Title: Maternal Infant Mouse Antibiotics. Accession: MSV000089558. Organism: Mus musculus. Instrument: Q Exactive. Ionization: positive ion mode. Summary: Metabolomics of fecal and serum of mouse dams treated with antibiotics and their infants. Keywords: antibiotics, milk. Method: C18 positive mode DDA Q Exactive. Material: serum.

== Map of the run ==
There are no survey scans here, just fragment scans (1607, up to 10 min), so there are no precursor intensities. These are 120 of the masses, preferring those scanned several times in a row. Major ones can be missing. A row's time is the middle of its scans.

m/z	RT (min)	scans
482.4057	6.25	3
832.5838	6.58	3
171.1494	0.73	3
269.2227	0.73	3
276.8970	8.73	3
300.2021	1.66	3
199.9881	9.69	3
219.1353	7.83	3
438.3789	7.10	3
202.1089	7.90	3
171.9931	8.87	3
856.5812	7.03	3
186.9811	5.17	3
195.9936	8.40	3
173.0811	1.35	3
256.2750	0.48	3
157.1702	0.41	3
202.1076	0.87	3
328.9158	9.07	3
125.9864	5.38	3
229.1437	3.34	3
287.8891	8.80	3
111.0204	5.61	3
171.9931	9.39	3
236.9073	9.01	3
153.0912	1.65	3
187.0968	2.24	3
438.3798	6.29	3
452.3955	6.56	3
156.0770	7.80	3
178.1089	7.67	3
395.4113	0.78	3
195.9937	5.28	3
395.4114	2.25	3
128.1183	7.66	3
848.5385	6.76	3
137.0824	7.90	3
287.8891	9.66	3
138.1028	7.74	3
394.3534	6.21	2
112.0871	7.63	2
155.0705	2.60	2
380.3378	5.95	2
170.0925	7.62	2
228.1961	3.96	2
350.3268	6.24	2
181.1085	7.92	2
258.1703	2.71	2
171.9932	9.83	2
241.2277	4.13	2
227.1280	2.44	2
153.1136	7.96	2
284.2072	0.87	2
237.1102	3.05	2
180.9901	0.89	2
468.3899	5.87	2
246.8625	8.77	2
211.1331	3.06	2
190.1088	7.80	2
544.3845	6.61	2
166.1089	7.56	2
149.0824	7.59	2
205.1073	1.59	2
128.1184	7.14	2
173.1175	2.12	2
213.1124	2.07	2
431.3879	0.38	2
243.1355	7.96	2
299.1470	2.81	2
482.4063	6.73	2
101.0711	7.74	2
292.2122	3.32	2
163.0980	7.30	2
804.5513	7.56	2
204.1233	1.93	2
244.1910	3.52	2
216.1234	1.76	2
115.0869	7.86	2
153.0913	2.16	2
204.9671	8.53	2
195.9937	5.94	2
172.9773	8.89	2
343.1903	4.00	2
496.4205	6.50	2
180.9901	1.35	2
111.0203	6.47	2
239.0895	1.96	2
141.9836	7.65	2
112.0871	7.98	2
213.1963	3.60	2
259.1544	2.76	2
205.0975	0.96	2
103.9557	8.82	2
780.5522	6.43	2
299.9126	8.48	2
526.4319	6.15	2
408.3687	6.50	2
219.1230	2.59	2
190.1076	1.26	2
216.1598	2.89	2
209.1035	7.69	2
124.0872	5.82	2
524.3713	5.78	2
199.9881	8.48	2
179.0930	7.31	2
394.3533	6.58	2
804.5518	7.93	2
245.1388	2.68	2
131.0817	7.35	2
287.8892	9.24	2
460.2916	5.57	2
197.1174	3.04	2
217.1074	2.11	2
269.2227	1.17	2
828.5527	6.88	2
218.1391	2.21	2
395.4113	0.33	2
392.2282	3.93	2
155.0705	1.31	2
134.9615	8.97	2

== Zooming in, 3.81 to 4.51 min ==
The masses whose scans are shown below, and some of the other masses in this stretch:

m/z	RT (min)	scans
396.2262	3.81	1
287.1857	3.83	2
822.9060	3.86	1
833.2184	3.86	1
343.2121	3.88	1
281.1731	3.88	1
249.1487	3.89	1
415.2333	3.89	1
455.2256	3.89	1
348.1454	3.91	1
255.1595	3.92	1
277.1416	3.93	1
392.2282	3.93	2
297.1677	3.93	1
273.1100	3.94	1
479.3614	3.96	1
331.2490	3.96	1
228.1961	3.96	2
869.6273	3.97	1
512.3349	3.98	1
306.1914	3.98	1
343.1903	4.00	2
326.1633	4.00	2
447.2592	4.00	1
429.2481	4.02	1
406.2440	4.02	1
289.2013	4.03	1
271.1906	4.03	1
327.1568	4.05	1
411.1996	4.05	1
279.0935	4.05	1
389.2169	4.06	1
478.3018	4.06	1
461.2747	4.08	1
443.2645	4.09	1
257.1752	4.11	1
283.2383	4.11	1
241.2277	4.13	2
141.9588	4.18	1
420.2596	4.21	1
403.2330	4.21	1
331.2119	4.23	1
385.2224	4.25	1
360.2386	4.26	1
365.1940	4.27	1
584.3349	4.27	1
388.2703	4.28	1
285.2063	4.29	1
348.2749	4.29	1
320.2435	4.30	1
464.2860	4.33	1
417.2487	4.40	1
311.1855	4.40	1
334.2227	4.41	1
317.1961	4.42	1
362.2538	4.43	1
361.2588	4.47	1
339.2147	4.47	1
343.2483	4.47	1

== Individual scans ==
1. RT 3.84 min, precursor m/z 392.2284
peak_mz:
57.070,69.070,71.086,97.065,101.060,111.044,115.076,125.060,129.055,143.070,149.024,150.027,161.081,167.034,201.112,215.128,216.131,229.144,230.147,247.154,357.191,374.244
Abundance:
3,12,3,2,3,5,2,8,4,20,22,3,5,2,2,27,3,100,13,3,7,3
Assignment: C18H34NO8+; most likely C18H30O8 as [M+NH4]+. No structure assigned. (p = 0.98). Class: Carboxylic acids and derivatives.
Chance of each structure for C18H30O8 [M+NH4]+: CC(C)(COC(=O)CCCCCC(=O)O)COC(=O)CCCCC(=O)O (in silico) (17%) | CC(CCOC(=O)CCCCC(=O)O)CCOC(=O)CCCCC(=O)O (3%) | something else (80%)
Assigned peaks: 69.070 C5H9+ | 111.044 C6H7O2+ | 125.060 C7H9O2+ | 143.070 C7H11O3+ | 149.024 C8H5O3+ | 161.081 C7H13O4+ | 215.128 C11H19O4+ | 229.144 C12H21O4+ | 357.191 C18H29O7+ loss of H2O + NH3

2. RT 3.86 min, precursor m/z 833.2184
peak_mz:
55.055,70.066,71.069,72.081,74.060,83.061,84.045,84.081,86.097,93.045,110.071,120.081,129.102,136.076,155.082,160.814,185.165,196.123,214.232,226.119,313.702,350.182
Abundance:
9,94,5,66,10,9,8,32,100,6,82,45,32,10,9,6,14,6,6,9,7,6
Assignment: By mass alone: 155.082 C7H11N2O2+, 136.076 C8H10NO+, 129.102 C6H13N2O+, 120.081 C8H10N+, 110.071 C5H8N3+, 93.045 C5H5N2+, 86.097 C5H12N+, 84.081 C5H10N+, 84.045 C4H6NO+, 83.061 C4H7N2+, 74.060 C3H8NO+, 72.081 C4H10N+, 70.066 C4H8N+. Often a marker: 120.081 (phenylalanine immonium), 110.071 (histidine immonium), 86.097 (leucine or isoleucine immonium); isomers are possible.

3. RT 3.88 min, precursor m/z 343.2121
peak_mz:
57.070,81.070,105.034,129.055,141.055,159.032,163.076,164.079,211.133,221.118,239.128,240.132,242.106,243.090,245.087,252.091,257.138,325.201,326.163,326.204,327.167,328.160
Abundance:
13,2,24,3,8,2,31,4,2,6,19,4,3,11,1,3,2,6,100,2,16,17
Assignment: Composition C18H31O6+; not identified further. A better scan would help confirm this. Much of the strong signal is not assigned to this ion.

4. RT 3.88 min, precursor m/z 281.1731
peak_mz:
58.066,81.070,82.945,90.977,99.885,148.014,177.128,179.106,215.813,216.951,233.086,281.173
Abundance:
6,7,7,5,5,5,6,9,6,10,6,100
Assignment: Best ion formula, uncertain: C14H26NaO4+. This ion alone may not settle the call.

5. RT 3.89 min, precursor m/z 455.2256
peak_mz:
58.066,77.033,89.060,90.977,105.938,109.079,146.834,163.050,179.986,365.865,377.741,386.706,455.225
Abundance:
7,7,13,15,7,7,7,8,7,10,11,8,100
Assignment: Composition C21H36NaO9+; not identified further. This ion alone may not settle the call.

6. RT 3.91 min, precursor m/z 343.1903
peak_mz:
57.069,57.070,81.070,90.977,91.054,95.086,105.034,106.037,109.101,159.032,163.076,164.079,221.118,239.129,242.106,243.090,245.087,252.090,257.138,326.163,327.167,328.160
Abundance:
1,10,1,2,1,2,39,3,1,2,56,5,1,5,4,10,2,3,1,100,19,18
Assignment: Precursor loses NH3 to 326.163. By mass alone: 57.070 C4H9+.

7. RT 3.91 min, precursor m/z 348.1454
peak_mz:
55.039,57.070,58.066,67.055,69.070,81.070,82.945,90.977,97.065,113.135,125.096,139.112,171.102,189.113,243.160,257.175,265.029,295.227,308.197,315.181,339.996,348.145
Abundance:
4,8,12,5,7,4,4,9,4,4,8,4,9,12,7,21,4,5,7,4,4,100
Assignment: By mass alone: 171.102 C9H15O3+, 139.112 C9H15O+, 125.096 C8H13O+, 97.065 C6H9O+, 81.070 C6H9+, 69.070 C5H9+, 67.055 C5H7+, 58.066 C3H8N+, 57.070 C4H9+.

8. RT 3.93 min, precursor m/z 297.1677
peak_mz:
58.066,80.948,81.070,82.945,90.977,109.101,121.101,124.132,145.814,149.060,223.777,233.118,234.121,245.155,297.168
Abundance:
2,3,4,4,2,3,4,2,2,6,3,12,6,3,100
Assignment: Composition C14H26NaO5+; not identified further. This ion alone may not settle the call.

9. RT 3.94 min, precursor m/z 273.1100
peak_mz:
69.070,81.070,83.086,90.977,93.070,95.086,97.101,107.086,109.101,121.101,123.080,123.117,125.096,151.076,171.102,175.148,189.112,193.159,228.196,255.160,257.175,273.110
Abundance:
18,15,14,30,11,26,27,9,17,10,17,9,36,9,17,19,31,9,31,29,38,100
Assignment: C14H18NaO4+; most likely C14H18O4 as [M+Na]+. No structure assigned. (p = 0.75).
Assigned peaks: 69.070 C5H9+ | 81.070 C6H9+ | 83.086 C6H11+ | 93.070 C7H9+ | 95.086 C7H11+ | 97.101 C7H13+ | 107.086 C8H11+ | 109.101 C8H13+ | 121.101 C9H13+ | 123.080 C8H11O+ | 123.117 C9H15+ | 125.096 C8H13O+ | 151.076 C9H11O2+ | 171.102 C9H15O3+ | 273.110 C14H18NaO4+ precursor

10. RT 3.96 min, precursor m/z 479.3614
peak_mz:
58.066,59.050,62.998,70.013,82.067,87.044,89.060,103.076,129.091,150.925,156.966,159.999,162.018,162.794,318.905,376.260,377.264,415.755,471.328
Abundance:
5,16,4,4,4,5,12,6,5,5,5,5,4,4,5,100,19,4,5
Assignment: By mass alone: 103.076 C5H11O2+, 89.060 C4H9O2+, 87.044 C4H7O2+, 59.050 C3H7O+.

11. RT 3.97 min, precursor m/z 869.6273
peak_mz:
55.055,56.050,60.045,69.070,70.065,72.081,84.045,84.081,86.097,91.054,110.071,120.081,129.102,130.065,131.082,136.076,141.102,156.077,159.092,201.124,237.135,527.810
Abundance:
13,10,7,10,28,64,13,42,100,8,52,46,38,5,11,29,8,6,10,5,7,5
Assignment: By mass alone: 159.092 C10H11N2+, 156.077 C6H10N3O2+, 141.102 C7H13N2O+, 136.076 C8H10NO+, 131.082 C5H11N2O2+, 130.065 C9H8N+, 129.102 C6H13N2O+, 120.081 C8H10N+, 110.071 C5H8N3+, 91.054 C7H7+, 86.097 C5H12N+, 84.081 C5H10N+, 84.045 C4H6NO+, 72.081 C4H10N+, 70.065 C4H8N+, 69.070 C5H9+, 60.045 C2H6NO+, 56.050 C3H6N+, 55.055 C4H7+. Often a marker: 136.076 (tyrosine immonium), 120.081 (phenylalanine immonium), 110.071 (histidine immonium); isomers are possible.

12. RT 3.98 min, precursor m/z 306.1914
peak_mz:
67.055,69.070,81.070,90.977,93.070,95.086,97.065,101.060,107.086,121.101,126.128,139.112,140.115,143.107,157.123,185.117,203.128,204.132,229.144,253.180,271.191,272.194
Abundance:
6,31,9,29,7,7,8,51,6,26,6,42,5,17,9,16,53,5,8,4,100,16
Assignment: C14H28NO6+; most likely C14H24O6 as [M+NH4]+. No structure assigned. (p = 0.96).
Assigned peaks: 67.055 C5H7+ | 69.070 C5H9+ | 81.070 C6H9+ | 93.070 C7H9+ | 95.086 C7H11+ | 97.065 C6H9O+ | 101.060 C5H9O2+ | 107.086 C8H11+ | 121.101 C9H13+ | 139.112 C9H15O+ | 143.107 C8H15O2+ | 157.123 C9H17O2+ | 185.117 C10H17O3+ | 203.128 C10H19O4+ | 229.144 C12H21O4+ loss of C2H7NO2

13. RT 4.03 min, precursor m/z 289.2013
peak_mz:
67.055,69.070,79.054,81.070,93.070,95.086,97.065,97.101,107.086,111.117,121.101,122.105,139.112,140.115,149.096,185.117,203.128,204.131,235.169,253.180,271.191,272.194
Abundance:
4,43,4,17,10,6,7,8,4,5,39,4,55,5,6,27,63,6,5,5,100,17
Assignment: [M+H]+ of C15H28O5; best candidate, uncertain: neopentyl glycol sebacate, CC(C)(CO)COC(=O)CCCCCCCCC(=O)O. (p = 0.51).
Chance of each structure for C15H28O5 [M+H]+: neopentyl glycol sebacate, CC(C)(CO)COC(=O)CCCCCCCCC(=O)O (51%) | 10-(5-hydroxypentoxy)-10-oxodecanoic acid, O=C(O)CCCCCCCCC(=O)OCCCCCO (4%) | 10-(4-hydroxypentoxy)-10-oxodecanoic acid, CC(O)CCCOC(=O)CCCCCCCCC(=O)O (4%) | something else (41%)
Assigned peaks: 67.055 C5H7+ | 69.070 C5H9+ | 81.070 C6H9+ | 93.070 C7H9+ | 95.086 C7H11+ | 97.065 C6H9O+ | 97.101 C7H13+ | 107.086 C8H11+ | 111.117 C8H15+ | 121.101 C9H13+ | 139.112 C9H15O+ | 149.096 C10H13O+ | 185.117 C10H17O3+ | 203.128 C10H19O4+ loss of C5H10O | 235.169 C15H23O2+ loss of 3 H2O | 253.180 C15H25O3+ loss of 2 H2O | 271.191 C15H27O4+ loss of H2O

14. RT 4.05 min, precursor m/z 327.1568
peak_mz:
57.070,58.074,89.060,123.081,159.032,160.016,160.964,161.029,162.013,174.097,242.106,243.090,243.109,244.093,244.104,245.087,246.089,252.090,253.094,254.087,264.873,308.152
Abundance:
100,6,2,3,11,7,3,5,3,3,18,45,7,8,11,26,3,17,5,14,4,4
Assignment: Comes out with scan 13, and the two masses fit one molecule, C15H28O5, as [M+H]+ there and [M+K]+ here. So this ion is probably C15H28KO5+.

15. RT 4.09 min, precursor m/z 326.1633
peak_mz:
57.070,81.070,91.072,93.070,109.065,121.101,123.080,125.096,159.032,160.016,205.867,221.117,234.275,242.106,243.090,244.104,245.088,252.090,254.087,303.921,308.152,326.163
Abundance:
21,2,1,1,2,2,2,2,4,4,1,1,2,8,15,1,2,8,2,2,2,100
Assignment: Best ion formula, uncertain: C17H20N5O2+. (p = 0.72).
Assigned peaks: 57.070 C4H9+ | 81.070 C6H9+ | 93.070 C7H9+ | 109.065 C7H9O+ | 121.101 C9H13+ | 123.080 C8H11O+ | 125.096 C8H13O+ | 159.032 C9H5NO2+• | 242.106 C14H14N2O2+• | 252.090 C15H12N2O2+• | 308.152 C17H18N5O+ loss of H2O | 326.163 C17H20N5O2+ precursor

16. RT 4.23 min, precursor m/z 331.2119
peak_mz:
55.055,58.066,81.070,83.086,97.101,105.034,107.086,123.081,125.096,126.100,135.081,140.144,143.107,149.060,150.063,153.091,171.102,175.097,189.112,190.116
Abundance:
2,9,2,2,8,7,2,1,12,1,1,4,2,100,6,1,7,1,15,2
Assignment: Best ion formula, uncertain: C17H31O6+. (p = 0.70).
Chance of each structure for C17H30O6 [M+H]+: O=C(O)CCCCCCCOC(=O)CCCCCCCC(=O)O (in silico) (10%) | something else (90%)
Assigned peaks: 97.101 C7H13+ | 105.034 C7H5O+ | 125.096 C8H13O+ | 149.060 C9H9O2+ | 171.102 C9H15O3+ | 189.112 C9H17O4+

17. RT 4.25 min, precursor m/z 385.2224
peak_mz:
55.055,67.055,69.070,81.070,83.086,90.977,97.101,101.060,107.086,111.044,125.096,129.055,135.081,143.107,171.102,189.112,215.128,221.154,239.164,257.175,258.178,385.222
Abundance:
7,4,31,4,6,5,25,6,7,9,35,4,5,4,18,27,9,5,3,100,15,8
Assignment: Composition C20H33O7+; not identified further. This ion alone may not settle the call. (p = 0.94).
Assigned peaks: 55.055 C4H7+ | 69.070 C5H9+ | 83.086 C6H11+ | 97.101 C7H13+ | 101.060 C5H9O2+ | 107.086 C8H11+ | 111.044 C6H7O2+ | 125.096 C8H13O+ | 129.055 C6H9O3+ | 135.081 C9H11O+ | 171.102 C9H15O3+ | 189.112 C9H17O4+ | 215.128 C11H19O4+ | 221.154 C14H21O2+ | 257.175 C14H25O4+ | 385.222 C20H33O7+ precursor

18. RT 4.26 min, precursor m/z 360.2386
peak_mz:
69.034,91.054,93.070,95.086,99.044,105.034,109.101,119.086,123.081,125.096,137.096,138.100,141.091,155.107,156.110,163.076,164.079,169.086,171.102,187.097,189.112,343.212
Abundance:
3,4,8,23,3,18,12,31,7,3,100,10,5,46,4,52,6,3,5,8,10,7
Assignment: Composition C18H34NO6+; not identified further. (p = 0.96).
Assigned peaks: 93.070 C7H9+ | 95.086 C7H11+ | 105.034 C7H5O+ | 109.101 C8H13+ | 119.086 C9H11+ | 123.081 C8H11O+ | 137.096 C9H13O+ | 141.091 C8H13O2+ | 155.107 C9H15O2+ | 163.076 C10H11O2+ | 171.102 C9H15O3+ | 187.097 C9H15O4+ | 189.112 C9H17O4+ | 343.212 C18H31O6+ loss of NH3

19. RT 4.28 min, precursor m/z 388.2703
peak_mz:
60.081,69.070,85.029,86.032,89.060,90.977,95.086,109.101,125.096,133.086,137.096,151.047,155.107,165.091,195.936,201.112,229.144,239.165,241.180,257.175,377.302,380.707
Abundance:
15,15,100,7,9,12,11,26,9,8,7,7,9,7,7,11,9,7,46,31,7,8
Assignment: CAR 13:1;O2, C20H37NO6, [M+H]+; acylcarnitine by its class-specific fragments.
Assigned peaks: 60.081 C3H10N+ | 69.070 C5H9+ | 85.029 C4H5O2+ | 89.060 C4H9O2+ | 95.086 C7H11+ | 109.101 C8H13+ | 125.096 C8H13O+ | 133.086 C6H13O3+ | 137.096 C9H13O+ | 155.107 C9H15O2+ | 165.091 C10H13O2+ | 201.112 C10H17O4+ | 229.144 C12H21O4+ | 239.165 C14H23O3+ | 241.180 C14H25O3+ | 257.175 C14H25O4+

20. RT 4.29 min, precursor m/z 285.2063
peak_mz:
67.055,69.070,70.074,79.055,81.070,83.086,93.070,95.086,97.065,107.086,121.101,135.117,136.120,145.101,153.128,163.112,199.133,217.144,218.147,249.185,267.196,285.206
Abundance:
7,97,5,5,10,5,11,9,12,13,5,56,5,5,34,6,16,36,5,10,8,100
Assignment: Composition C16H29O4+; not identified further. (p = 0.99).
Assigned peaks: 67.055 C5H7+ | 69.070 C5H9+ | 79.055 C6H7+ | 81.070 C6H9+ | 83.086 C6H11+ | 93.070 C7H9+ | 95.086 C7H11+ | 97.065 C6H9O+ | 107.086 C8H11+ | 121.101 C9H13+ | 135.117 C10H15+ | 145.101 C11H13+ | 153.128 C10H17O+ | 199.133 C11H19O3+ loss of C5H10O | 217.144 C11H21O4+ loss of C5H8 | 249.185 C16H25O2+ loss of 2 H2O | 267.196 C16H27O3+ loss of H2O | 285.206 C16H29O4+ precursor

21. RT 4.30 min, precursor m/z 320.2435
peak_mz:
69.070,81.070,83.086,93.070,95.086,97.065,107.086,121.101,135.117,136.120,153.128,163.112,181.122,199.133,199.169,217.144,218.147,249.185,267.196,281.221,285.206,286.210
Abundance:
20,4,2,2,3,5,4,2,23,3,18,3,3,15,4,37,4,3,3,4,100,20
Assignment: C16H34NO5+; most likely C16H30O5 as [M+NH4]+. No structure assigned. (p = 0.99).
Assigned peaks: 69.070 C5H9+ | 81.070 C6H9+ | 97.065 C6H9O+ | 135.117 C10H15+ | 153.128 C10H17O+ | 217.144 C11H21O4+ | 285.206 C16H29O4+ loss of H2O + NH3

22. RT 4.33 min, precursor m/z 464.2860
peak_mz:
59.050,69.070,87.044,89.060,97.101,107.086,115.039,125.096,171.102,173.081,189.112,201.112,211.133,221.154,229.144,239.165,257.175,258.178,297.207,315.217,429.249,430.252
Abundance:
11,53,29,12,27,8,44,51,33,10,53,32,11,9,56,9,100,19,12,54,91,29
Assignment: C22H42NO9+; most likely C22H38O9 as [M+NH4]+. No structure assigned. (p = 0.97).
Assigned peaks: 59.050 C3H7O+ | 69.070 C5H9+ | 87.044 C4H7O2+ | 89.060 C4H9O2+ | 97.101 C7H13+ | 107.086 C8H11+ | 115.039 C5H7O3+ | 125.096 C8H13O+ | 171.102 C9H15O3+ | 173.081 C8H13O4+ | 189.112 C9H17O4+ | 201.112 C10H17O4+ | 211.133 C12H19O3+ | 221.154 C14H21O2+ | 229.144 C12H21O4+ | 239.165 C14H23O3+ | 257.175 C14H25O4+ | 297.207 C17H29O4+ | 315.217 C17H31O5+ | 429.249 C22H37O8+ loss of H2O + NH3

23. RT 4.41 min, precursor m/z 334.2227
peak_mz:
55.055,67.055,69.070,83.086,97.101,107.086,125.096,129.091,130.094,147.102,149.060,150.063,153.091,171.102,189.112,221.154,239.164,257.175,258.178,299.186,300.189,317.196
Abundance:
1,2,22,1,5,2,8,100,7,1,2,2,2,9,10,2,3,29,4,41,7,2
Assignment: C16H32NO6+; most likely C16H28O6 as [M+NH4]+. No structure assigned. (p = 1.00).
Chance of each structure for C16H28O6 [M+NH4]+: CC(=O)OCC(C)(C)COC(=O)CCCCCCCC(=O)O (in silico) (20%) | something else (80%)
Assigned peaks: 69.070 C5H9+ | 97.101 C7H13+ | 125.096 C8H13O+ | 129.091 C7H13O2+ | 171.102 C9H15O3+ | 189.112 C9H17O4+ | 257.175 C14H25O4+ loss of C2H7NO2 | 299.186 C16H27O5+ loss of H2O + NH3

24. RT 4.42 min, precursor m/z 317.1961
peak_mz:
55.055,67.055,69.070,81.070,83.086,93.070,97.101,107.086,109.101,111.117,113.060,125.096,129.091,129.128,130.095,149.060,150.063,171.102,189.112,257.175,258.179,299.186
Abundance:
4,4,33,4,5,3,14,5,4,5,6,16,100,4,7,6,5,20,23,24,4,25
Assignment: Comes out with scan 23, and together they fit one molecule, C16H28O6, as [M+NH4]+ there and [M+H]+ here. That would make the ion C16H29O6+.
Chance of each structure for C16H28O6 [M+H]+: CC(=O)OCC(C)(C)COC(=O)CCCCCCCC(=O)O (in silico) (21%) | something else (79%)
Assigned peaks: 67.055 C5H7+ | 69.070 C5H9+ | 83.086 C6H11+ | 97.101 C7H13+ | 107.086 C8H11+ | 111.117 C8H15+ | 113.060 C6H9O2+ | 125.096 C8H13O+ | 129.091 C7H13O2+ | 129.128 C8H17O+ | 149.060 C9H9O2+ | 171.102 C9H15O3+ | 189.112 C9H17O4+ | 257.175 C14H25O4+ loss of C2H4O2 | 299.186 C16H27O5+ loss of H2O

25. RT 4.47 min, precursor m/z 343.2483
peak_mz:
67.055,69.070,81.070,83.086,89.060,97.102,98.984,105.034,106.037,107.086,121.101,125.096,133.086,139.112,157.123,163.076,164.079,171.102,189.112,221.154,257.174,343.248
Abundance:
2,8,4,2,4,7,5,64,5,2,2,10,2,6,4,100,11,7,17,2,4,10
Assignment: Best ion formula, uncertain: C19H35O5+. (p = 0.51).
Assigned peaks: 69.070 C5H9+ | 97.102 C7H13+ | 105.034 C7H5O+ | 125.096 C8H13O+ | 139.112 C9H15O+ | 157.123 C9H17O2+ | 163.076 C10H11O2+ | 171.102 C9H15O3+ | 189.112 C9H17O4+ | 343.248 C19H35O5+ precursor

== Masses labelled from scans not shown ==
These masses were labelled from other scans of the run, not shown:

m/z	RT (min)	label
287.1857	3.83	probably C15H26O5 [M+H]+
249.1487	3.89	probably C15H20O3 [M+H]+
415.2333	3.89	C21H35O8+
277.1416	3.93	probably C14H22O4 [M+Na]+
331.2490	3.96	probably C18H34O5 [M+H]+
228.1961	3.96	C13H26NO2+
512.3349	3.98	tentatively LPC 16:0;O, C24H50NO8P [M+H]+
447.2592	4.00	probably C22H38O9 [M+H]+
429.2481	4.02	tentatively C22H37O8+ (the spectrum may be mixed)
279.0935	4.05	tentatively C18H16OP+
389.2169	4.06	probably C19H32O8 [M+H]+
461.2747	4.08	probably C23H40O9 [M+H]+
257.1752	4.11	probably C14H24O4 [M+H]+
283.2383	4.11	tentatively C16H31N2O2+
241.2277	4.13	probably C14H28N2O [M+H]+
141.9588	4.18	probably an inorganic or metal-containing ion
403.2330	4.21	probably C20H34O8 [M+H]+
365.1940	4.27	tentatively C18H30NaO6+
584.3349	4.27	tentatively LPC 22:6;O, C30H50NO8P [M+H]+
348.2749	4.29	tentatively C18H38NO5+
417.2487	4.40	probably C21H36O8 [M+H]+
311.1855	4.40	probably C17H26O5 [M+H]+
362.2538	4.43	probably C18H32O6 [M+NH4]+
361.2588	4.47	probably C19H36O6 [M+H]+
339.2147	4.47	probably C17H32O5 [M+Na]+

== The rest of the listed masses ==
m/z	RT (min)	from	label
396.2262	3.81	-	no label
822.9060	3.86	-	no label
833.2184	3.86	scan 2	no label
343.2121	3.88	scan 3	probably C18H31O6+ (the spectrum may be mixed)
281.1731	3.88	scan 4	tentatively C14H26NaO4+
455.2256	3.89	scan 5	probably C21H36NaO9+
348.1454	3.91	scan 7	no label
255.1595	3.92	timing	probably [M+H]+ of the molecule that gives 277.1416 (C14H22O4)
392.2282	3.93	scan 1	probably C18H30O8 [M+NH4]+
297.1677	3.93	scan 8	probably C14H26NaO5+
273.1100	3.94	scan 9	probably C14H18O4 [M+Na]+
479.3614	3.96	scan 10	no label
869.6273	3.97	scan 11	no label
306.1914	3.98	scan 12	probably C14H24O6 [M+NH4]+
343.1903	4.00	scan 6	no label
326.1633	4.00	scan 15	tentatively C17H20N5O2+
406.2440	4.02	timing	probably [M+NH4]+ of the molecule that gives 389.2169 (C19H32O8)
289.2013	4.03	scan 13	tentatively neopentyl glycol sebacate, C15H28O5 [M+H]+, usually a lab contaminant
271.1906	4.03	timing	probably [M+H-H2O]+ of the molecule that gives 289.2013 (tentatively neopentyl glycol sebacate), usually a lab contaminant
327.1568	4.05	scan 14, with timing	probably [M+K]+ of the molecule that gives 289.2013 (tentatively neopentyl glycol sebacate), usually a lab contaminant
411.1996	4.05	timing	probably [M+Na]+ of the molecule that gives 389.2169 (C19H32O8)
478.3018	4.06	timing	probably [M+NH4]+ of the molecule that gives 461.2747 (C23H40O9)
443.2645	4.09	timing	probably [M+H-H2O]+ of the molecule that gives 461.2747 (C23H40O9)
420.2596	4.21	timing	probably [M+NH4]+ of the molecule that gives 403.2330 (C20H34O8)
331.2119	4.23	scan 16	tentatively C17H31O6+
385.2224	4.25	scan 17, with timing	probably [M+H-H2O]+ of the molecule that gives 403.2330 (C20H34O8)
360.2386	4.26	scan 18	C18H34NO6+
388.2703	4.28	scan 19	CAR 13:1;O2, C20H37NO6 [M+H]+
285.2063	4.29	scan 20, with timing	probably [M+H-H2O]+ of the molecule that gives 320.2435 (C16H30O5)
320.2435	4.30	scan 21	probably C16H30O5 [M+NH4]+
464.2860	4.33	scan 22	probably C22H38O9 [M+NH4]+
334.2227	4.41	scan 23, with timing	probably [M+NH4]+ of the molecule that gives 317.1961 (C16H28O6)
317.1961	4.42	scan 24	probably C16H28O6 [M+H]+
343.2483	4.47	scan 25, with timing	probably [M+H-H2O]+ of the molecule that gives 361.2588 (C19H36O6)

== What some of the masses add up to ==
- At 3.93 min, 2 masses probably come from one molecule, C14H22O4: 277.1416 [M+Na]+ and 255.1595 [M+H]+.
- At 4.03 min, 3 masses probably come from one molecule, tentatively neopentyl glycol sebacate (C15H28O5), usually a lab contaminant: 289.2013 [M+H]+, 327.1568 [M+K]+ and 271.1906 [M+H-H2O]+.
- At 4.06 min, 3 masses probably come from one molecule, C19H32O8: 389.2169 [M+H]+, 411.1996 [M+Na]+ and 406.2440 [M+NH4]+.
- At 4.08 min, 3 masses probably come from one molecule, C23H40O9: 461.2747 [M+H]+, 478.3018 [M+NH4]+ and 443.2645 [M+H-H2O]+.
- At 4.21 min, 3 masses probably come from one molecule, C20H34O8: 403.2330 [M+H]+, 420.2596 [M+NH4]+ and 385.2224 [M+H-H2O]+.
- At 4.30 min, 2 masses probably come from one molecule, C16H30O5: 320.2435 [M+NH4]+ and 285.2063 [M+H-H2O]+.
- At 4.42 min, 2 masses probably come from one molecule, C16H28O6: 317.1961 [M+H]+ and 334.2227 [M+NH4]+.
- At 4.47 min, 2 masses probably come from one molecule, C19H36O6: 361.2588 [M+H]+ and 343.2483 [M+H-H2O]+.